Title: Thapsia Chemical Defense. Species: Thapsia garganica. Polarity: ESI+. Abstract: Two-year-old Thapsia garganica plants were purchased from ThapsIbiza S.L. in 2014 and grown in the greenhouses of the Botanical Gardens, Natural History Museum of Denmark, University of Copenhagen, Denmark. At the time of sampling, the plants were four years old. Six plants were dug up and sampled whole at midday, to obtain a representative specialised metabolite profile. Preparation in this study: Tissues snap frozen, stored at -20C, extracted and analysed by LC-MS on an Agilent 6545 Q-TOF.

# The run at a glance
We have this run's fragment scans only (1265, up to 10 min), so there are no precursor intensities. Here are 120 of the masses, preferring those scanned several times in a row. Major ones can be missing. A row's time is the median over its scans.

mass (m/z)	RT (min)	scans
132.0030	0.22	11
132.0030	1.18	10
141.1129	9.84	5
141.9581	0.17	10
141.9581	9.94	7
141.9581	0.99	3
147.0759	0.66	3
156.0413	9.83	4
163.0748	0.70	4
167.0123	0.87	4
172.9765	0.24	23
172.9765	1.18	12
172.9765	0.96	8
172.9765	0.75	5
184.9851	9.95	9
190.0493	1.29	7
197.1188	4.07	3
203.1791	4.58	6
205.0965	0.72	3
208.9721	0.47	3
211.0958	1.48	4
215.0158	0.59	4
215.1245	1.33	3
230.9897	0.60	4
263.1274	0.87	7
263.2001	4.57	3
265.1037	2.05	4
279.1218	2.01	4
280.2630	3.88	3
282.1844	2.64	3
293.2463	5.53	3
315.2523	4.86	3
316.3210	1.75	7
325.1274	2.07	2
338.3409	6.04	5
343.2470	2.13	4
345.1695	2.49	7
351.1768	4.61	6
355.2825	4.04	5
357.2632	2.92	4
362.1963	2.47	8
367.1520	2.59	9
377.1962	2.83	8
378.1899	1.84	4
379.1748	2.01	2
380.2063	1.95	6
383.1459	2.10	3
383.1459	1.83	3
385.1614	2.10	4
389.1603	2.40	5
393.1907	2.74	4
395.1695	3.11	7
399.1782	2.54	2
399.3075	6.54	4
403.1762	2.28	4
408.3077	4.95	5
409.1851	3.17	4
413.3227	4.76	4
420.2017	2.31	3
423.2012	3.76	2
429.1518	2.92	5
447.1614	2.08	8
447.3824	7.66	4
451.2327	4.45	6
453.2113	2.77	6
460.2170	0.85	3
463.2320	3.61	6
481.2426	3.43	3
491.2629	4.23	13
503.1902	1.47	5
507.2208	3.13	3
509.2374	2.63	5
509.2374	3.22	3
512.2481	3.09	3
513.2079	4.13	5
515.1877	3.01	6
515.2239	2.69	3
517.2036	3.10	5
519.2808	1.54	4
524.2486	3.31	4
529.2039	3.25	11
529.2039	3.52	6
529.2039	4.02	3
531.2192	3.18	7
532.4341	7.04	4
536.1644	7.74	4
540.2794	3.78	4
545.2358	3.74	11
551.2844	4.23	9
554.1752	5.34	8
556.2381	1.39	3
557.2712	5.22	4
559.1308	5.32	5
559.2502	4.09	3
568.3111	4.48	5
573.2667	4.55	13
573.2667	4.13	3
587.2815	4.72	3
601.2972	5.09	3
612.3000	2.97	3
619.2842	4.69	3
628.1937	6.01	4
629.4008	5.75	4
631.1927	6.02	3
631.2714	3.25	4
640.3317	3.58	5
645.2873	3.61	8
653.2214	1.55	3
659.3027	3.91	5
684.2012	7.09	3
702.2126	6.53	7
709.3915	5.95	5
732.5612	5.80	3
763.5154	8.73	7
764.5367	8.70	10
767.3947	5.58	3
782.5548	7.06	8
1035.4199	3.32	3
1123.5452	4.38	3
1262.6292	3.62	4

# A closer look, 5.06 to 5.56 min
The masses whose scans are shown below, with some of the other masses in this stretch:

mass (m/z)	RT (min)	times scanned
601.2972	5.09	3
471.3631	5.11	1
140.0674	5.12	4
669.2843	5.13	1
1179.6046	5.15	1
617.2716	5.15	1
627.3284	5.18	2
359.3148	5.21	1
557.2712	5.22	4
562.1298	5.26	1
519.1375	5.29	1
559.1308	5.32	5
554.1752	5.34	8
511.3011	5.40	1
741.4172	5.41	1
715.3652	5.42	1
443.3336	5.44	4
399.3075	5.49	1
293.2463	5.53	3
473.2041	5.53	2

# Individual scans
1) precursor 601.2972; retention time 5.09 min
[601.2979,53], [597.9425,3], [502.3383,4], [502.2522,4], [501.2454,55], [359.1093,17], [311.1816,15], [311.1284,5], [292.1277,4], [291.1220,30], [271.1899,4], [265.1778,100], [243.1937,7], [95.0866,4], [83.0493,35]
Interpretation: Ion C31H46NaO10+, likely [M+Na]+ of C31H46O10; structure open.
Annotated peaks: 83.0493 = C5H7O+; 243.1937 = C14H27O3+; 271.1899 = C15H27O4+; 291.1220 = C16H19O5+; 311.1284 = C19H19O4+; 601.2979 = C31H46NaO10+ (precursor)
Possible structures for C31H46O10 [M+Na]+ (probability): CC=C(C)C(=O)OC(c1cc(OC)c2c(c1)OCO2)C(C)OC(=O)C(C)(O)C(C)OC(=O)CCCCCCCCC (in silico): 22%; other: 78%

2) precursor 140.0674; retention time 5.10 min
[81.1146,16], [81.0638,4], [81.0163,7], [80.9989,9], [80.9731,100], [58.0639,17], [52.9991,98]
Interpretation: Ion formula probably C5H11NNaO2+. A better scan would help confirm this. Some main peaks are unassigned, so the spectrum may be mixed.

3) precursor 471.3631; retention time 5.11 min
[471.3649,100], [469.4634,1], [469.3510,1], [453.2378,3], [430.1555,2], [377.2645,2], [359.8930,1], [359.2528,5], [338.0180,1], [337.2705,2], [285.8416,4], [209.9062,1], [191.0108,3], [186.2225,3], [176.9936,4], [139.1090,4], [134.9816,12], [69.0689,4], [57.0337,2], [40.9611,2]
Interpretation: Fragments with one fitting formula: 69.0689 C5H9+, 57.0337 C3H5O+. No formula scored well. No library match.

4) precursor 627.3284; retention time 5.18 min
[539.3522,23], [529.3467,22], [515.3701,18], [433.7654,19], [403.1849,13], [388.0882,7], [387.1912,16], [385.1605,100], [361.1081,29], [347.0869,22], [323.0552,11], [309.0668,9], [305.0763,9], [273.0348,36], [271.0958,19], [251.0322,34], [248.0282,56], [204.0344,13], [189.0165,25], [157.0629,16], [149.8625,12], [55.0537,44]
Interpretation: Losses from the precursor: H3PO4 to 529.3467. Fragments with one fitting formula: 55.0537 C4H7+. No formula scored well. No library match.

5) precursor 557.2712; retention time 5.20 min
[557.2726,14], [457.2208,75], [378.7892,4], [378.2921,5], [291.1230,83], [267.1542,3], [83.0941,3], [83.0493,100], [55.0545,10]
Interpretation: Ion C29H42NaO9+, likely [M+Na]+ of C29H42O9; structure open.
Annotated peaks: 55.0545 = C4H7+; 83.0493 = C5H7O+; 291.1230 = C16H19O5+; 557.2726 = C29H42NaO9+ (precursor)

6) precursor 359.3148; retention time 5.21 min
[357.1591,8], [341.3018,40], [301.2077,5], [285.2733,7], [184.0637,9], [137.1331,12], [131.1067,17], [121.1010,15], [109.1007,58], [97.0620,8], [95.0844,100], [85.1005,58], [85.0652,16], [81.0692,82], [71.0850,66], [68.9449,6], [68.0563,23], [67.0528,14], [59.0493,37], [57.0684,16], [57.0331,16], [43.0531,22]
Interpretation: Probably MG 18:0, C21H42O4, as [M+H]+.
Annotated peaks: 43.0531 = C3H7+; 57.0331 = C3H5O+; 57.0684 = C4H9+; 59.0493 = C3H7O+; 67.0528 = C5H7+; 71.0850 = C5H11+; 81.0692 = C6H9+; 85.0652 = C5H9O+; 85.1005 = C6H13+; 95.0844 = C7H11+; 109.1007 = C8H13+; 121.1010 = C9H13+; 131.1067 = C7H15O2+; 341.3018 = C21H41O3+ (H2O lost)

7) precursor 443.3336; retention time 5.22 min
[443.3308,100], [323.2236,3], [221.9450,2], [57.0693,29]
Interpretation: Ion formula probably C23H48NaO6+. A better scan would help confirm this.
Annotated peaks: 57.0693 = C4H9+; 443.3308 = C23H48NaO6+ (precursor)
Possible structures for C23H48O6 [M+Na]+ (probability): 2-[2-[2-[2-(2-tridecoxyethoxy)ethoxy]ethoxy]ethoxy]ethanol, CCCCCCCCCCCCCOCCOCCOCCOCCOCCO: 13%; CC(C)CCCCCCCCCCOCCOCCOCCOCCOCCO: 3%; other: 84%

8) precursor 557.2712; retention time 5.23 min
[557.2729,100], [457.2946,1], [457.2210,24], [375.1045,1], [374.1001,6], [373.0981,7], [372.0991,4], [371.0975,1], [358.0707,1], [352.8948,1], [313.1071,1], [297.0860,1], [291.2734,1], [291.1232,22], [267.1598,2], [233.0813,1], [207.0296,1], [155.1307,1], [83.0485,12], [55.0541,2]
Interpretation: Ion C29H42NaO9+, likely [M+Na]+ of C29H42O9; structure open.
Annotated peaks: 55.0541 = C4H7+; 83.0485 = C5H7O+; 233.0813 = C13H13O4+; 267.1598 = C15H23O4+; 291.1232 = C16H19O5+; 557.2729 = C29H42NaO9+ (precursor)

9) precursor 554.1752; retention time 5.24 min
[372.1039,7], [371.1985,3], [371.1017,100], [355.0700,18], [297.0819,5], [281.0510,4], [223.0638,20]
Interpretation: Reads as siloxane background ion.

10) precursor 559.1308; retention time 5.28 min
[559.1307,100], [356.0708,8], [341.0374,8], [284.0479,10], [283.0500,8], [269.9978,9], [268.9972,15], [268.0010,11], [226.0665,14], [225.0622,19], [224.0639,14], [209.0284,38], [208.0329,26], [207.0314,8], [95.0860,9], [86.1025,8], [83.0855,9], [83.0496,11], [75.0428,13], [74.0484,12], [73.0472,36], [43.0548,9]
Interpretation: Fragments with one fitting formula: 95.0860 C7H11+, 83.0855 C6H11+, 83.0496 C5H7O+, 75.0428 C3H7O2+, 43.0548 C3H7+. No formula scored well. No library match.

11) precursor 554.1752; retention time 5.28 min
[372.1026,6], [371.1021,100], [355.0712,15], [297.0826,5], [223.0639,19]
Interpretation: Reads as siloxane background ion.

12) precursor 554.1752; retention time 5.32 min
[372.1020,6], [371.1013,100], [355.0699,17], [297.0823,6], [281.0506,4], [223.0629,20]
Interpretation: Reads as siloxane background ion.

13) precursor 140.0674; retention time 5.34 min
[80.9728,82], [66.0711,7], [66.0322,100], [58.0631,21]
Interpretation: Ion formula probably C5H11NNaO2+. A better scan would help confirm this. Some main peaks are unassigned, so the spectrum may be mixed.

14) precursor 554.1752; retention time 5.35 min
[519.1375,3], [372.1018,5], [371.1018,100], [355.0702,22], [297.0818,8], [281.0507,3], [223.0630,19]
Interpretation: Reads as siloxane background ion.

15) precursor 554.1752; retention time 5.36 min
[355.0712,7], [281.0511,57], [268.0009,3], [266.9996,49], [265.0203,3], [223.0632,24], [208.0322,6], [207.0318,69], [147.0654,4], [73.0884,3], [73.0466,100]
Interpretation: Reads as siloxane background ion.

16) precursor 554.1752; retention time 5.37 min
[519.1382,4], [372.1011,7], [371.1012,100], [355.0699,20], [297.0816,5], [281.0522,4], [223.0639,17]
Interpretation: Reads as siloxane background ion.

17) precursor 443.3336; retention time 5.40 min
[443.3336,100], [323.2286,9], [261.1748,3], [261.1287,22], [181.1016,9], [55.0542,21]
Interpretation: Ion formula probably C23H48NaO6+. A better scan would help confirm this.
Annotated peaks: 55.0542 = C4H7+; 261.1287 = C10H22NaO6+; 443.3336 = C23H48NaO6+ (precursor)
Possible structures for C23H48O6 [M+Na]+ (probability): 2-[2-[2-[2-(2-tridecoxyethoxy)ethoxy]ethoxy]ethoxy]ethanol, CCCCCCCCCCCCCOCCOCCOCCOCCOCCO: 18%; CC(C)CCCCCCCCCCOCCOCCOCCOCCOCCO: 3%; other: 79%

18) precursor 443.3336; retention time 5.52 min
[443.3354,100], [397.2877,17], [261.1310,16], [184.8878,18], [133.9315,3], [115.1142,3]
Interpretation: Ion formula probably C23H48NaO6+.
Annotated peaks: 261.1310 = C10H22NaO6+; 397.2877 = C21H42NaO5+ (C2H6O lost); 443.3354 = C23H48NaO6+ (precursor)
Possible structures for C23H48O6 [M+Na]+ (probability): 2-[2-[2-[2-(2-tridecoxyethoxy)ethoxy]ethoxy]ethoxy]ethanol, CCCCCCCCCCCCCOCCOCCOCCOCCOCCO: 15%; other: 85%

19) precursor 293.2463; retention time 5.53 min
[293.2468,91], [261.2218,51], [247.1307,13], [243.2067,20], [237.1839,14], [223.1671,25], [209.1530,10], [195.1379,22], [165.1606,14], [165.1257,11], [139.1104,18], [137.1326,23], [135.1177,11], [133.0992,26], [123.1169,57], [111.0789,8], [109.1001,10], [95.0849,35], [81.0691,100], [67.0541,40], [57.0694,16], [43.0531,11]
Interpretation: Tentatively the lipid FA 18:3 methyl ester (C19H32O2, [M+H]+).
Annotated peaks: 43.0531 = C3H7+; 57.0694 = C4H9+; 67.0541 = C5H7+; 81.0691 = C6H9+; 95.0849 = C7H11+; 109.1001 = C8H13+; 111.0789 = C7H11O+; 123.1169 = C9H15+; 137.1326 = C10H17+; 139.1104 = C9H15O+; 165.1257 = C11H17O+; 195.1379 = C12H19O2+ (C7H14 lost); 209.1530 = C13H21O2+ (C6H12 lost); 223.1671 = C14H23O2+ (C5H10 lost); 237.1839 = C15H25O2+ (C4H8 lost); 261.2218 = C18H29O+ (CH4O lost); 293.2468 = C19H33O2+ (precursor)

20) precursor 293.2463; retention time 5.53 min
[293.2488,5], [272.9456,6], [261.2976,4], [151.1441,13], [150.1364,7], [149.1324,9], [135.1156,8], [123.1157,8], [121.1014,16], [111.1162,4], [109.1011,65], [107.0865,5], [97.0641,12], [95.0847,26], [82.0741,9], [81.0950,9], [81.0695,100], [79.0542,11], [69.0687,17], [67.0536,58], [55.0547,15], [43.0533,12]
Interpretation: The ion is C19H33O2+. Class: Fatty Acyls.
Annotated peaks: 43.0533 = C3H7+; 55.0547 = C4H7+; 67.0536 = C5H7+; 69.0687 = C5H9+; 79.0542 = C6H7+; 81.0695 = C6H9+; 95.0847 = C7H11+; 97.0641 = C6H9O+; 109.1011 = C8H13+; 111.1162 = C8H15+; 121.1014 = C9H13+; 123.1157 = C9H15+; 135.1156 = C10H15+; 149.1324 = C11H17+; 293.2488 = C19H33O2+ (precursor)

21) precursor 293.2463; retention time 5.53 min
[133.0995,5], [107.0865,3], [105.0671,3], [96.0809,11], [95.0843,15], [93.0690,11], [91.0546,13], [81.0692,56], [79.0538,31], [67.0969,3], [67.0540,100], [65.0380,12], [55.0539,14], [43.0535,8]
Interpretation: Tentatively the lipid FA 18:3 methyl ester (C19H32O2, [M+H]+).
Annotated peaks: 43.0535 = C3H7+; 55.0539 = C4H7+; 65.0380 = C5H5+; 67.0540 = C5H7+; 79.0538 = C6H7+; 81.0692 = C6H9+; 91.0546 = C7H7+; 93.0690 = C7H9+; 95.0843 = C7H11+; 133.0995 = C10H13+

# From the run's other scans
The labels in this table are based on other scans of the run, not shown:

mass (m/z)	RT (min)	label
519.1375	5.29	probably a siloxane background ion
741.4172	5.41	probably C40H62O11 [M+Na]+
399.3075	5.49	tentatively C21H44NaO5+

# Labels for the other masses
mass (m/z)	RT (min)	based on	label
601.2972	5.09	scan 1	probably C31H46O10 [M+Na]+
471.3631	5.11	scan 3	unlabelled
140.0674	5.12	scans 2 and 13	tentatively C5H11NNaO2+ (the spectrum may be mixed)
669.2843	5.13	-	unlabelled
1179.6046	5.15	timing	probably [2M+Na]+ of the molecule that gives 601.2972 (C31H46O10)
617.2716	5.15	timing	probably [M+K]+ of the molecule that gives 601.2972 (C31H46O10)
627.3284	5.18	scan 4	unlabelled
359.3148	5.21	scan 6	likely MG 18:0, C21H42O4 [M+H]+
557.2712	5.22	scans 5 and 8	probably C29H42O9 [M+Na]+
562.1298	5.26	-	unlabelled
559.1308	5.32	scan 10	unlabelled
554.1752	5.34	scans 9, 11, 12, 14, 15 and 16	probably a siloxane background ion
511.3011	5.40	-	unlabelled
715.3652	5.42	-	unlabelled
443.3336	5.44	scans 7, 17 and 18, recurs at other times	tentatively C23H48NaO6+ (perhaps background, or a peak's tail)
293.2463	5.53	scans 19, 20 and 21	tentatively FA 18:3 methyl ester, C19H32O2 [M+H]+
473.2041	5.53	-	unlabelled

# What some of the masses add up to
- At 5.09 min, 3 masses probably come from one molecule, C31H46O10: 601.2972 [M+Na]+, 617.2716 [M+K]+ and 1179.6046 [2M+Na]+.